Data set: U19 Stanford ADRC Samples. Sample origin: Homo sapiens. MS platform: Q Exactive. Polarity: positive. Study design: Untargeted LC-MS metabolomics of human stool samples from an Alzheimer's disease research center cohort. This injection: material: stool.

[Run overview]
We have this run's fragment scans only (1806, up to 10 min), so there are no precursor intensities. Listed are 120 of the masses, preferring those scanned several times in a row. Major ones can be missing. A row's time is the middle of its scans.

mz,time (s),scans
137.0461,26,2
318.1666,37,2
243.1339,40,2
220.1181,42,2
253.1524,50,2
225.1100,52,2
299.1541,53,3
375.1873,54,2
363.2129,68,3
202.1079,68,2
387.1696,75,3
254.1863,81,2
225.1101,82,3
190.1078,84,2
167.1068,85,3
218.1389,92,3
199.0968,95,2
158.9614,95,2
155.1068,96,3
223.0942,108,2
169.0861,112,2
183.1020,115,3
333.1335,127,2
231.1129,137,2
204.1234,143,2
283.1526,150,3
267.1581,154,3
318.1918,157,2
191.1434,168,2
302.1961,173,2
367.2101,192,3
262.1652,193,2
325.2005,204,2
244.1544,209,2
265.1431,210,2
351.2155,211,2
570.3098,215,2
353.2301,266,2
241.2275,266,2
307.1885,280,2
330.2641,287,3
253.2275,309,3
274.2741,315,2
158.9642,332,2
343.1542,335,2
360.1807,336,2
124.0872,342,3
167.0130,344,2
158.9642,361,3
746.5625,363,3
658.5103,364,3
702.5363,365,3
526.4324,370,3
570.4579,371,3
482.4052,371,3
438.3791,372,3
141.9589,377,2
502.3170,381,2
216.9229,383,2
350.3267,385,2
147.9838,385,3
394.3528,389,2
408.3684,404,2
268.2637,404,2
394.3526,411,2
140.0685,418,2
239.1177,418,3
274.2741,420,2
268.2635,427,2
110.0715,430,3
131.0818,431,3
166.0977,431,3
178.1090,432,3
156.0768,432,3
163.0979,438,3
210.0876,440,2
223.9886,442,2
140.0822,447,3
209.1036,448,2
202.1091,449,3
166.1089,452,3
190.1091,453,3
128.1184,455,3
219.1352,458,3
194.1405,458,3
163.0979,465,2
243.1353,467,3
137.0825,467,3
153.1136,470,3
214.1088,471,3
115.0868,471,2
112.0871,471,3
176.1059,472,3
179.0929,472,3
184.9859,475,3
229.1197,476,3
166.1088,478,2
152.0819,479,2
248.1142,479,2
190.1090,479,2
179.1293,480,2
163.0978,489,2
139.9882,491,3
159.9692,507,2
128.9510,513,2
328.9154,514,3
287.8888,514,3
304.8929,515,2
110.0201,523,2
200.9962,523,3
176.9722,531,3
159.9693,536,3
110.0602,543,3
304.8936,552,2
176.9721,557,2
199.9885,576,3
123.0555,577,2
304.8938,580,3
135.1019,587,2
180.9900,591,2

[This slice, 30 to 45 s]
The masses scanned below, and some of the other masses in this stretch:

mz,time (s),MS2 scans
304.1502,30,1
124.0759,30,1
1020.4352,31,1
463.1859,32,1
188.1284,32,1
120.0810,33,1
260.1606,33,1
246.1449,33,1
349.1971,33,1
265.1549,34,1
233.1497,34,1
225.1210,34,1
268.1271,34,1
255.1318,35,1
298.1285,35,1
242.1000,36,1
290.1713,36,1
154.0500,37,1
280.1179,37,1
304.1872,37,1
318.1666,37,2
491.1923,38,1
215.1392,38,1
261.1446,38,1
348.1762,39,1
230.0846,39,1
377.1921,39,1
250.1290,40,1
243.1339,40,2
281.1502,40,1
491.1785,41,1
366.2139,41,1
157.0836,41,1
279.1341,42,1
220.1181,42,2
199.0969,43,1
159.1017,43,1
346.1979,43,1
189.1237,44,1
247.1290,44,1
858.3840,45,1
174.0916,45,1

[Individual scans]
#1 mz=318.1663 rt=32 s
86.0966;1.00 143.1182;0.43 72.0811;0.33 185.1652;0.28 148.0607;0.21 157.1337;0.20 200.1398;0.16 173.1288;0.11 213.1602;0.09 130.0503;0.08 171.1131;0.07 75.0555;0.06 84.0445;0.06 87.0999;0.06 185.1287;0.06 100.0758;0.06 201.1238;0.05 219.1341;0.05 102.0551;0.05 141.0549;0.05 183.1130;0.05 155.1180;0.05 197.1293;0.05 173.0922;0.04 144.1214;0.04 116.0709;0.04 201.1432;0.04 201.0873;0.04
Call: Likely formula C13H23N3O6 ([M+H]+, ion C13H24N3O6+). Confidence 0.98. Class: Polypeptides.
Assigned peaks: 219.1341: C9H19N2O4+ loss of C4H5NO2; 213.1602: C11H21N2O2+; 201.1238: C9H17N2O3+; 200.1398: C9H18N3O2+; 197.1293: C10H17N2O2+; 185.1652: C10H21N2O+; 185.1287: C9H17N2O2+; 183.1130: C9H15N2O2+; 173.1288: C8H17N2O2+; 173.0922: C7H13N2O3+; 171.1131: C8H15N2O2+; 157.1337: C8H17N2O+; 155.1180: C8H15N2O+; 148.0607: C5H10NO4+; 143.1182: C7H15N2O+; 141.0549: C7H9O3+; 130.0503: C5H8NO3+; 102.0551: C4H8NO2+; 100.0758: C5H10NO+; 86.0966: C5H12N+; 84.0445: C4H6NO+; 75.0555: C2H7N2O+; 72.0811: C4H10N+

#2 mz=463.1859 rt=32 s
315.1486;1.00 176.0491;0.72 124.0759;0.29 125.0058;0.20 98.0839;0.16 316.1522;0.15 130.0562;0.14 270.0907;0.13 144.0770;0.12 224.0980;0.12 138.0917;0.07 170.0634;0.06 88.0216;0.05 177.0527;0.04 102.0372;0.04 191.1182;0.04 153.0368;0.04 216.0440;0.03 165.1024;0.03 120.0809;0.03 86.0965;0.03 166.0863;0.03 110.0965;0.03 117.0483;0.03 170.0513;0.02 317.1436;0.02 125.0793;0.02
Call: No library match. Tentative formulas, best first: C18H31N4O8S+, score 0.28. Fragments with one fitting formula: 144.0770 C5H10N3O2+, 138.0917 C8H12NO+, 124.0759 C7H10NO+.

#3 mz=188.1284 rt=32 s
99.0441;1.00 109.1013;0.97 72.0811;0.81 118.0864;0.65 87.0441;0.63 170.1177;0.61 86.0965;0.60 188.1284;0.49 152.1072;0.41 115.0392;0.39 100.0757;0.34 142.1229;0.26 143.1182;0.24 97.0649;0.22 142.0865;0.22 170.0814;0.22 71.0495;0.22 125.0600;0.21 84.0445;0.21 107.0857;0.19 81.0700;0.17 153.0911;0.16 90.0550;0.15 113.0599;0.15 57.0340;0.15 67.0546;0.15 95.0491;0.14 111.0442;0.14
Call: Likely formula C9H17NO3 ([M+H]+, ion C9H18NO3+). Confidence 0.76.
Assigned peaks: 188.1284: C9H18NO3+ (precursor); 170.1177: C9H16NO2+ loss of H2O; 153.0911: C9H13O2+ loss of H2O + NH3; 152.1072: C9H14NO+ loss of 2 H2O; 142.1229: C8H16NO+ loss of CH2O2; 142.0865: C7H12NO2+ loss of C2H6O; 125.0600: C7H9O2+; 118.0864: C5H12NO2+ loss of C4H6O; 115.0392: C5H7O3+ loss of C4H11N; 113.0599: C6H9O2+ loss of C3H9NO; 111.0442: C6H7O2+; 109.1013: C8H13+ loss of CH5NO3; 107.0857: C8H11+; 100.0757: C5H10NO+ loss of C4H8O2; 99.0441: C5H7O2+ loss of C4H11NO; 97.0649: C6H9O+ loss of C3H9NO2; 95.0491: C6H7O+; 90.0550: C3H8NO2+ loss of C6H10O; 87.0441: C4H7O2+; 86.0965: C5H12N+; 84.0445: C4H6NO+; 81.0700: C6H9+; 72.0811: C4H10N+; 71.0495: C4H7O+; 67.0546: C5H7+; 57.0340: C3H5O+

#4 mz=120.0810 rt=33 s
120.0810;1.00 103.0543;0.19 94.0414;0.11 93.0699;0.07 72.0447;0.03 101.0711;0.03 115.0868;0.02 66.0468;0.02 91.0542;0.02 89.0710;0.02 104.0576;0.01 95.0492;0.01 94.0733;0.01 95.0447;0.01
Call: Composition C8H10N+; not identified further. Confidence 0.99.
Assigned peaks: 120.0810: C8H10N+ (precursor); 103.0543: C8H7+ loss of NH3; 93.0699: C7H9+ loss of HCN; 91.0542: C7H7+ loss of CH3N

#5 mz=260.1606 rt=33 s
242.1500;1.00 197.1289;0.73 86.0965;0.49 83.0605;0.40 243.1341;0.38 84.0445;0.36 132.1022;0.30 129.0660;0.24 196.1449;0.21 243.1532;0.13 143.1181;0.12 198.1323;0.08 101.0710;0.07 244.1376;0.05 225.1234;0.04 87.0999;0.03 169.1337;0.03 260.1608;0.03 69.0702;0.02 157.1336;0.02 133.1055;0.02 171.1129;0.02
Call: Likely formula C11H21N3O4 ([M+H]+, ion C11H22N3O4+). Confidence 1.00. Class: Carboxylic acids and derivatives.
Assigned peaks: 260.1608: C11H22N3O4+ (precursor); 243.1341: C11H19N2O4+ loss of NH3; 242.1500: C11H20N3O3+ loss of H2O; 225.1234: C11H17N2O3+ loss of H2O + NH3; 197.1289: C10H17N2O2+ loss of CH5NO2; 196.1449: C10H18N3O+ loss of CH2O2 + H2O; 143.1181: C7H15N2O+; 132.1022: C6H14NO2+; 129.0660: C5H9N2O2+; 101.0710: C4H9N2O+; 86.0965: C5H12N+; 84.0445: C4H6NO+; 83.0605: C4H7N2+
Structure candidates for C11H21N3O4 [M+H]+, most likely first: Gln-Ile, CCC(C)C(NC(=O)C(N)CCC(N)=O)C(=O)O: 0.10; Gln-Leu, CC(C)CC(NC(=O)C(N)CCC(N)=O)C(=O)O: 0.06; something else: 0.84

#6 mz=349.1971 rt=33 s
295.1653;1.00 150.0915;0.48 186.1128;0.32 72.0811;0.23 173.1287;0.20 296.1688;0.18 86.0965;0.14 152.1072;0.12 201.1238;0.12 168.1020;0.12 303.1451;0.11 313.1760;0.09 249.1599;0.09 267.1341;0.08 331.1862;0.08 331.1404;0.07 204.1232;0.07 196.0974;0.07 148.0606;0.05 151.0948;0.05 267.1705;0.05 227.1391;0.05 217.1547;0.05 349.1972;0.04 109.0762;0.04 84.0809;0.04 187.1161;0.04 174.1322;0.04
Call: Likely formula C15H28N2O7 ([M+H]+, ion C15H29N2O7+). Confidence 0.93. Class: Carboxylic acids and derivatives.
Assigned peaks: 349.1972: C15H29N2O7+ (precursor); 331.1862: C15H27N2O6+ loss of H2O; 313.1760: C15H25N2O5+ loss of 2 H2O; 303.1451: C14H23O7+ loss of CH6N2; 295.1653: C15H23N2O4+ loss of 3 H2O; 267.1705: C14H23N2O3+; 267.1341: C13H19N2O4+; 249.1599: C14H21N2O2+; 227.1391: C11H19N2O3+; 217.1547: C10H21N2O3+; 204.1232: C9H18NO4+; 201.1238: C9H17N2O3+; 186.1128: C9H16NO3+; 173.1287: C8H17N2O2+; 168.1020: C9H14NO2+; 152.1072: C9H14NO+; 150.0915: C9H12NO+; 148.0606: C5H10NO4+; 109.0762: C6H9N2+; 86.0965: C5H12N+; 72.0811: C4H10N+

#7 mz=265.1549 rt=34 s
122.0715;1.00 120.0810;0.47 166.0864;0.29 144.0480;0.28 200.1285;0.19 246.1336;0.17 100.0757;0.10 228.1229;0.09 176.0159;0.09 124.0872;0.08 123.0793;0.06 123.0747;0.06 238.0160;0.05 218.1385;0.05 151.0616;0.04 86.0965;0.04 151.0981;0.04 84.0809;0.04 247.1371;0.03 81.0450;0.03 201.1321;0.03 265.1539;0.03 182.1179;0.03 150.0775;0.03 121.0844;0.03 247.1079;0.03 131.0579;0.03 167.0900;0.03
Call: Ion formula probably C14H21N2O3+.

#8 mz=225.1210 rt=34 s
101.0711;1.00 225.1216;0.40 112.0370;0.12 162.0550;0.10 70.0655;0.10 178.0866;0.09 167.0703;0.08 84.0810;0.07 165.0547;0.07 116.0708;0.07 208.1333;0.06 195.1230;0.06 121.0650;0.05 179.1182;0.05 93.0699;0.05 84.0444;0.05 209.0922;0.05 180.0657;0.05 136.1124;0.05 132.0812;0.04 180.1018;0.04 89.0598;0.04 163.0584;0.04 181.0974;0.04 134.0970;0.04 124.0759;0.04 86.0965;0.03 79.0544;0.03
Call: Likely formula C9H18N2O3 ([M+Na]+, ion C9H18N2NaO3+). This scan alone may not settle the call. Confidence 0.90.
Assigned peaks: 225.1216: C9H18N2NaO3+ (precursor); 136.1124: C9H14N+; 132.0812: C9H10N+; 121.0650: C8H9O+; 116.0708: C5H10NO2+; 112.0370: C3H7NNaO2+; 101.0711: C4H9N2O+; 93.0699: C7H9+; 89.0598: C4H9O2+; 84.0810: C5H10N+; 84.0444: C4H6NO+; 70.0655: C4H8N+
Structure candidates for C9H18N2O3 [M+Na]+, most likely first: Ala-Leu, CC(C)CC(NC(=O)C(C)N)C(=O)O: 0.06; Leu-ala, CC(C)CC(N)C(=O)NC(C)C(=O)O: 0.06; Ala-Ile, CCC(C)C(NC(=O)C(C)N)C(=O)O: 0.04; something else: 0.84

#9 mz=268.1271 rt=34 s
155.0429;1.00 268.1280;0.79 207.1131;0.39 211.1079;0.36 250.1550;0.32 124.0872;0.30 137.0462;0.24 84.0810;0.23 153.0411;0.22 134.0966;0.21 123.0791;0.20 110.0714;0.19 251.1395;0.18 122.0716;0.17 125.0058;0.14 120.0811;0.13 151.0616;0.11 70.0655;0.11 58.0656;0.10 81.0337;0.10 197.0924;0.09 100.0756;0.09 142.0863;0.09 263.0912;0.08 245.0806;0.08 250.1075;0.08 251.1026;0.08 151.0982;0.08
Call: Composition C10H19N3NaO4+; not identified further. Another ion of the same compound would help confirm this. Confidence 0.94.
Assigned peaks: 268.1280: C10H19N3NaO4+ (precursor); 211.1079: C10H15N2O3+; 197.0924: C9H13N2O3+; 155.0429: C4H8N2NaO3+; 142.0863: C7H12NO2+; 134.0966: C9H12N+; 124.0872: C6H10N3+; 122.0716: C6H8N3+; 120.0811: C8H10N+; 110.0714: C5H8N3+; 100.0756: C5H10NO+; 84.0810: C5H10N+; 81.0337: C5H5O+; 70.0655: C4H8N+; 58.0656: C3H8N+

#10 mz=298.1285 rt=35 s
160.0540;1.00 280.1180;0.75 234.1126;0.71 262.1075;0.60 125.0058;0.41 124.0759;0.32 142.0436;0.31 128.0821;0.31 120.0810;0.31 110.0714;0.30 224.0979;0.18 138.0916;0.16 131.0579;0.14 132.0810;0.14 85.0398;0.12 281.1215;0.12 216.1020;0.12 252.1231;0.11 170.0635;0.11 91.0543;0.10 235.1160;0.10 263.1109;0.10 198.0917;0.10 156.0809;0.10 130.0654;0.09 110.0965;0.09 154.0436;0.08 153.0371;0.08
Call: Composition C14H20NO6+; not identified further. Confidence 0.91.
Assigned peaks: 280.1180: C14H18NO5+ loss of H2O; 262.1075: C14H16NO4+ loss of 2 H2O; 252.1231: C13H18NO4+ loss of CH2O2; 234.1126: C13H16NO3+ loss of CH2O2 + H2O; 216.1020: C13H14NO2+; 198.0917: C13H12NO+; 156.0809: C11H10N+; 138.0916: C8H12NO+; 132.0810: C9H10N+; 130.0654: C9H8N+; 124.0759: C7H10NO+; 120.0810: C8H10N+; 110.0965: C7H12N+; 91.0543: C7H7+

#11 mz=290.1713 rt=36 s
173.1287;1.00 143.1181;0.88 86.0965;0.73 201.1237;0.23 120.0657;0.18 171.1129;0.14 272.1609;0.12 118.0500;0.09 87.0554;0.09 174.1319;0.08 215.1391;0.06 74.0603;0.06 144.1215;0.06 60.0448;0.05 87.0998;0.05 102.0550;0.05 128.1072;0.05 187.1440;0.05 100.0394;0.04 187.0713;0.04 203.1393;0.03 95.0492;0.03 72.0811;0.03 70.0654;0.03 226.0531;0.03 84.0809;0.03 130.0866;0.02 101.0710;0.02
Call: Likely formula C12H23N3O5 ([M+H]+, ion C12H24N3O5+). Confidence 0.97. Class: Carboxylic acids and derivatives.
Assigned peaks: 272.1609: C12H22N3O4+ loss of H2O; 215.1391: C10H19N2O3+ loss of C2H5NO2; 201.1237: C9H17N2O3+ loss of C3H7NO2; 187.1440: C9H19N2O2+; 173.1287: C8H17N2O2+; 171.1129: C8H15N2O2+; 143.1181: C7H15N2O+; 128.1072: C7H14NO+; 120.0657: C4H10NO3+; 118.0500: C4H8NO3+; 102.0550: C4H8NO2+; 100.0394: C4H6NO2+; 87.0554: C3H7N2O+; 86.0965: C5H12N+; 74.0603: C3H8NO+; 60.0448: C2H6NO+
Structure candidates for C12H23N3O5 [M+H]+, most likely first: Leu-Ser-Ala, CC(C)CC(N)C(=O)NC(CO)C(=O)NC(C)C(=O)O: 0.08; Ser-Leu-Ala, CC(C)CC(NC(=O)C(N)CO)C(=O)NC(C)C(=O)O: 0.07; Gly-Leu-Thr, CC(C)CC(NC(=O)CN)C(=O)NC(C(=O)O)C(C)O: 0.06; something else: 0.79

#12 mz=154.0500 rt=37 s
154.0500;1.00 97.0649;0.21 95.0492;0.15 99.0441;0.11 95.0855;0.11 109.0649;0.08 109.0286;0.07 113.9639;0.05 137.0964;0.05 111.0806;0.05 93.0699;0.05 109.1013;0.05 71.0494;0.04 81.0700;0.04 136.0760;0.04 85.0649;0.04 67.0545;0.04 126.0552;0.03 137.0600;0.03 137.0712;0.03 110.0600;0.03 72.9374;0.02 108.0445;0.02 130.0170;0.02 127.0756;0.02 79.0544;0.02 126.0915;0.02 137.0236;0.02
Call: Ion formula probably C7H8NO3+.

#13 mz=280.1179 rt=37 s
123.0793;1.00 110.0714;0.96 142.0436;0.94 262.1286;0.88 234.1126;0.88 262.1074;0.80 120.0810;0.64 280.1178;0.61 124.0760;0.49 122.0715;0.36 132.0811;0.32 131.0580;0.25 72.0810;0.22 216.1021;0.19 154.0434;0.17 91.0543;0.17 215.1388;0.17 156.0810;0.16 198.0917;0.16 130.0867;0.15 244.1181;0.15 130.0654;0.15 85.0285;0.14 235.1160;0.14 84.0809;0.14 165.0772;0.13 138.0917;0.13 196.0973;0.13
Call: Ion formula probably C14H18NO5+. Confidence 0.60.
Assigned peaks: 280.1178: C14H18NO5+ (precursor); 262.1074: C14H16NO4+ loss of H2O; 234.1126: C13H16NO3+ loss of CH2O2; 216.1021: C13H14NO2+ loss of CH2O2 + H2O; 198.0917: C13H12NO+; 196.0973: C10H14NO3+ loss of C4H4O2; 156.0810: C11H10N+; 138.0917: C8H12NO+; 132.0811: C9H10N+; 130.0867: C6H12NO2+; 130.0654: C9H8N+; 124.0760: C7H10NO+; 120.0810: C8H10N+; 91.0543: C7H7+; 85.0285: C4H5O2+; 84.0809: C5H10N+; 72.0810: C4H10N+

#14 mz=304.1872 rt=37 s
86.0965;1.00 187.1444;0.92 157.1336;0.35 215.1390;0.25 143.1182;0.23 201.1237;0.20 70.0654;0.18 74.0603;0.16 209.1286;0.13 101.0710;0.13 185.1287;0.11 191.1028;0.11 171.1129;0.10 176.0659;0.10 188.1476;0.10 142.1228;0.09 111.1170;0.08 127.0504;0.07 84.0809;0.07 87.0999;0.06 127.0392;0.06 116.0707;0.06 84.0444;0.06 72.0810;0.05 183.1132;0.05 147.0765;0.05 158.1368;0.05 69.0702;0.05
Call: Likely formula C13H25N3O5 ([M+H]+, ion C13H26N3O5+). Confidence 0.96. Class: Polypeptides.
Assigned peaks: 215.1390: C10H19N2O3+ loss of C3H7NO2; 209.1286: C11H17N2O2+; 201.1237: C9H17N2O3+; 191.1028: C7H15N2O4+; 187.1444: C9H19N2O2+; 185.1287: C9H17N2O2+; 183.1132: C9H15N2O2+; 176.0659: C5H10N3O4+; 171.1129: C8H15N2O2+; 157.1336: C8H17N2O+; 147.0765: C5H11N2O3+; 143.1182: C7H15N2O+; 142.1228: C8H16NO+; 127.0504: C5H7N2O2+; 127.0392: C6H7O3+; 116.0707: C5H10NO2+; 111.1170: C8H15+; 101.0710: C4H9N2O+; 86.0965: C5H12N+; 84.0809: C5H10N+; 84.0444: C4H6NO+; 74.0603: C3H8NO+; 72.0810: C4H10N+; 70.0654: C4H8N+; 69.0702: C5H9+
Structure candidates for C13H25N3O5 [M+H]+, most likely first: Ile-Ala-Thr, CCC(C)C(N)C(=O)NC(C)C(=O)NC(C(=O)O)C(C)O: 0.23; Leu-Ala-Thr, CC(C)CC(N)C(=O)NC(C)C(=O)NC(C(=O)O)C(C)O: 0.06; something else: 0.71

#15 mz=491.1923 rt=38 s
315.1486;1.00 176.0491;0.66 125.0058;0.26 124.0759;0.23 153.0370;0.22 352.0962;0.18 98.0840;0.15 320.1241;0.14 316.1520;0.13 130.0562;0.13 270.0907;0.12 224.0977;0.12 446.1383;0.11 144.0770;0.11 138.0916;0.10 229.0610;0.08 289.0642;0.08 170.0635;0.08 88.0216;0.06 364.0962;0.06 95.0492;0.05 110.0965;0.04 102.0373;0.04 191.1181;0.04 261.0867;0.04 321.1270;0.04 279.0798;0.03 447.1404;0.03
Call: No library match. No confident formula. Fragments with one fitting formula: 144.0770 C5H10N3O2+, 138.0916 C8H12NO+, 124.0759 C7H10NO+, 95.0492 C6H7O+.

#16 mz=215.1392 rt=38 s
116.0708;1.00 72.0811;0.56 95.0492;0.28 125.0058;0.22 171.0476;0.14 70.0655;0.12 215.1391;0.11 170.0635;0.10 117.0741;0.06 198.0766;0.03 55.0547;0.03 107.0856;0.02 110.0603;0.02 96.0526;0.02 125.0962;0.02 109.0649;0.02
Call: Composition C10H19N2O3+; not identified further. Confidence 1.00. Class: Carboxylic acids and derivatives.
Assigned peaks: 215.1391: C10H19N2O3+ (precursor); 116.0708: C5H10NO2+ loss of C5H9NO; 95.0492: C6H7O+; 72.0811: C4H10N+; 70.0655: C4H8N+

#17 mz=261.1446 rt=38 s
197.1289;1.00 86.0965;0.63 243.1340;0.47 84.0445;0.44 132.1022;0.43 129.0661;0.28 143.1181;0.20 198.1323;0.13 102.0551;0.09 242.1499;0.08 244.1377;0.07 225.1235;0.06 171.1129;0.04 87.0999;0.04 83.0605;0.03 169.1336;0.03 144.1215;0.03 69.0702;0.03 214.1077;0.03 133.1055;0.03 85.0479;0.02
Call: Likely formula C11H20N2O5 ([M+H]+, ion C11H21N2O5+). Confidence 0.98. Class: Carboxylic acids and derivatives.
Assigned peaks: 243.1340: C11H19N2O4+ loss of H2O; 225.1235: C11H17N2O3+ loss of 2 H2O; 197.1289: C10H17N2O2+ loss of CH2O2 + H2O; 143.1181: C7H15N2O+; 132.1022: C6H14NO2+; 129.0661: C5H9N2O2+; 102.0551: C4H8NO2+; 86.0965: C5H12N+; 84.0445: C4H6NO+
Structure candidates for C11H20N2O5 [M+H]+, most likely first: glutamylisoleucine, CCC(C)C(NC(=O)C(N)CCC(=O)O)C(=O)O: 0.43; Glu-Leu, CC(C)CC(NC(=O)C(N)CCC(=O)O)C(=O)O: 0.03; gamma-Glu-Ile, CCC(C)C(NC(=O)CCC(N)C(=O)O)C(=O)O: 0.03; something else: 0.51

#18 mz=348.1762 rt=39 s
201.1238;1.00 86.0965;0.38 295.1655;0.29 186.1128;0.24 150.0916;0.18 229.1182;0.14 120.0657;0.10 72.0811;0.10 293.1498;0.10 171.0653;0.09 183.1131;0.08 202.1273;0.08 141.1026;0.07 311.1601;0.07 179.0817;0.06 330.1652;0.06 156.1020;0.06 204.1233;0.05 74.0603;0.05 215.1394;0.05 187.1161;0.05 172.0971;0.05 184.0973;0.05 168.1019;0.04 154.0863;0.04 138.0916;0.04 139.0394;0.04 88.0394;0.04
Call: Likely formula C14H25N3O7 ([M+H]+, ion C14H26N3O7+). Confidence 0.98. Class: Polypeptides.
Assigned peaks: 229.1182: C10H17N2O4+; 215.1394: C10H19N2O3+; 204.1233: C9H18NO4+; 201.1238: C9H17N2O3+; 186.1128: C9H16NO3+; 184.0973: C9H14NO3+; 183.1131: C9H15N2O2+; 179.0817: C9H11N2O2+; 172.0971: C8H14NO3+; 171.0653: C8H11O4+; 168.1019: C9H14NO2+; 156.1020: C8H14NO2+; 154.0863: C8H12NO2+; 150.0916: C9H12NO+; 141.1026: C7H13N2O+; 139.0394: C7H7O3+; 138.0916: C8H12NO+; 120.0657: C4H10NO3+; 86.0965: C5H12N+; 74.0603: C3H8NO+; 72.0811: C4H10N+

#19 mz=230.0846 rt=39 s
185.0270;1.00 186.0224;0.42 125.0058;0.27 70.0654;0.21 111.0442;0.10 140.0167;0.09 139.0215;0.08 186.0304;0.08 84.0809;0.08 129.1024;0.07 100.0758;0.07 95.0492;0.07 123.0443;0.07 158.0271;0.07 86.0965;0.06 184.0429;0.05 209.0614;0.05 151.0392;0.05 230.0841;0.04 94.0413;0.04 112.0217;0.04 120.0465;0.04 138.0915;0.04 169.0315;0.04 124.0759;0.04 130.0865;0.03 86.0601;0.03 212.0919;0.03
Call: Likely formula C10H15NO3S ([M+H]+, ion C10H16NO3S+). Confidence 0.76.
Assigned peaks: 230.0841: C10H16NO3S+ (precursor); 186.0224: C7H8NO3S+ loss of C3H8; 185.0270: C8H9O3S+ loss of C2H7N; 184.0429: C8H10NO2S+ loss of C2H6O; 158.0271: C6H8NO2S+ loss of C4H8O; 151.0392: C8H7O3+; 140.0167: C6H6NOS+ loss of C4H10O2; 139.0215: C7H7OS+ loss of C3H9NO2; 125.0058: C6H5OS+; 123.0443: C7H7O2+; 112.0217: C5H6NS+; 111.0442: C6H7O2+; 100.0758: C5H10NO+; 95.0492: C6H7O+; 86.0965: C5H12N+; 84.0809: C5H10N+; 70.0654: C4H8N+

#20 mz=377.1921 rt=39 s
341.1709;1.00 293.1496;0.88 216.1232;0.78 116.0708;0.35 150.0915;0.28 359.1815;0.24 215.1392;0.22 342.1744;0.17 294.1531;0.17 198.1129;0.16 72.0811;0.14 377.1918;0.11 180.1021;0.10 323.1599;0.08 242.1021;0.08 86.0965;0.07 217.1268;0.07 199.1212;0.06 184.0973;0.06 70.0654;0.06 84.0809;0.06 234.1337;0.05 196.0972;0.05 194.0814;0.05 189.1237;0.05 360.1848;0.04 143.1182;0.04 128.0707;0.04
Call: Likely formula C16H28N2O8 ([M+H]+, ion C16H29N2O8+). Confidence 0.89. Class: Carboxylic acids and derivatives.
Assigned peaks: 377.1918: C16H29N2O8+ (precursor); 359.1815: C16H27N2O7+ loss of H2O; 341.1709: C16H25N2O6+ loss of 2 H2O; 323.1599: C16H23N2O5+ loss of 3 H2O; 293.1496: C15H21N2O4+; 242.1021: C11H16NO5+; 234.1337: C10H20NO5+; 216.1232: C10H18NO4+; 215.1392: C10H19N2O3+; 198.1129: C10H16NO3+; 196.0972: C10H14NO3+; 194.0814: C10H12NO3+; 189.1237: C8H17N2O3+; 184.0973: C9H14NO3+; 180.1021: C10H14NO2+; 150.0915: C9H12NO+; 116.0708: C5H10NO2+; 86.0965: C5H12N+; 84.0809: C5H10N+; 72.0811: C4H10N+; 70.0654: C4H8N+
Structure candidates for C16H28N2O8 [M+H]+, most likely first: CC(C)C(NCC(=O)C(O)C(O)C(O)CO)C(=O)N1CCCC1C(=O)O (in silico): 0.09; CC(C)C(NCC1(O)OC(CO)C(O)C1O)C(=O)N1CCCC1C(=O)O (in silico): 0.05; something else: 0.86

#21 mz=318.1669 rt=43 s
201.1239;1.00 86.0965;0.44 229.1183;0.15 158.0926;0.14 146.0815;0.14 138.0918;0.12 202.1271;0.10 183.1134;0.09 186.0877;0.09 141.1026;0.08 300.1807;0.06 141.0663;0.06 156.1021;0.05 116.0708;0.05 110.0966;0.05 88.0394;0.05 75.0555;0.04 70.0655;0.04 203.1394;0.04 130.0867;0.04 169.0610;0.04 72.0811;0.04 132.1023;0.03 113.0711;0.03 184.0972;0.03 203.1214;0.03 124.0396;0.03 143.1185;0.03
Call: Likely formula C13H23N3O6 ([M+H]+, ion C13H24N3O6+). Confidence 0.96. Class: Polypeptides.
Assigned peaks: 229.1183: C10H17N2O4+ loss of C3H7NO2; 201.1239: C9H17N2O3+; 186.0877: C7H12N3O3+; 183.1134: C9H15N2O2+; 158.0926: C6H12N3O2+; 156.1021: C8H14NO2+; 146.0815: C6H12NO3+; 141.1026: C7H13N2O+; 141.0663: C6H9N2O2+; 138.0918: C8H12NO+; 116.0708: C5H10NO2+; 110.0966: C7H12N+; 88.0394: C3H6NO2+; 86.0965: C5H12N+; 75.0555: C2H7N2O+; 70.0655: C4H8N+
Structure candidates for C13H23N3O6 [M+H]+, most likely first: Asp-Leu-Ala, CC(C)CC(NC(=O)C(N)CC(=O)O)C(=O)NC(C)C(=O)O: 0.12; Asp-Ile-Ala, CCC(C)C(NC(=O)C(N)CC(=O)O)C(=O)NC(C)C(=O)O: 0.07; something else: 0.81

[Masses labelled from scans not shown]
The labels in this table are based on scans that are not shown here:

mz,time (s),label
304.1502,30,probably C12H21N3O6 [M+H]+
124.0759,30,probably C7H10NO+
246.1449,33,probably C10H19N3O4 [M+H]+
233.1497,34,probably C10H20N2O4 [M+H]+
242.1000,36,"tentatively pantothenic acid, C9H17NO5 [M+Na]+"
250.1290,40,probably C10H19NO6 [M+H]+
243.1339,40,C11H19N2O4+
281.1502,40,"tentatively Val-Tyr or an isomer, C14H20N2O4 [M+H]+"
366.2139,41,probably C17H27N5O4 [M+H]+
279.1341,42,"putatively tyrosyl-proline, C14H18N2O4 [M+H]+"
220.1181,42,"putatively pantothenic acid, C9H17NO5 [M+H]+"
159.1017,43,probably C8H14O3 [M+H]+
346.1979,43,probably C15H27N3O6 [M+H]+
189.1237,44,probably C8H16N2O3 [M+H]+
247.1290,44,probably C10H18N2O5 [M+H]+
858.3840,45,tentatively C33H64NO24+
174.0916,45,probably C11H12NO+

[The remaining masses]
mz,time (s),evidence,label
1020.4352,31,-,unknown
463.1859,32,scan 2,unknown
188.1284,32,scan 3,probably C9H17NO3 [M+H]+
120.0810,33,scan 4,C8H10N+
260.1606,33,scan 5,probably C11H21N3O4 [M+H]+
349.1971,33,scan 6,probably C15H28N2O7 [M+H]+
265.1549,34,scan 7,tentatively C14H21N2O3+
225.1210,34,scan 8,probably C9H18N2O3 [M+Na]+
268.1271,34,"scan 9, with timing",probably [M+Na]+ of the molecule that gives 246.1449 (C10H19N3O4)
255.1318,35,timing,probably [M+Na]+ of the molecule that gives 233.1497 (C10H20N2O4)
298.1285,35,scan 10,C14H20NO6+
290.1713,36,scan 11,probably C12H23N3O5 [M+H]+
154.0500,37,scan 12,tentatively C7H8NO3+
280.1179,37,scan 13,tentatively C14H18NO5+
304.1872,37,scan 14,probably C13H25N3O5 [M+H]+
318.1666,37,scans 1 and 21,probably C13H23N3O6 [M+H]+
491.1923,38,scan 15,unknown
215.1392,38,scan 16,C10H19N2O3+
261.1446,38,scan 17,probably C11H20N2O5 [M+H]+
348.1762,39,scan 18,probably C14H25N3O7 [M+H]+
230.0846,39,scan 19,probably C10H15NO3S [M+H]+
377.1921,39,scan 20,probably C16H28N2O8 [M+H]+
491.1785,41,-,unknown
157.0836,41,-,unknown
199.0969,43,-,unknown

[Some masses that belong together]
- At 33 s, 2 masses probably come from one molecule, C10H19N3O4: 246.1449 [M+H]+ and 268.1271 [M+Na]+.
- At 34 s, 2 masses probably come from one molecule, C10H20N2O4: 233.1497 [M+H]+ and 255.1318 [M+Na]+.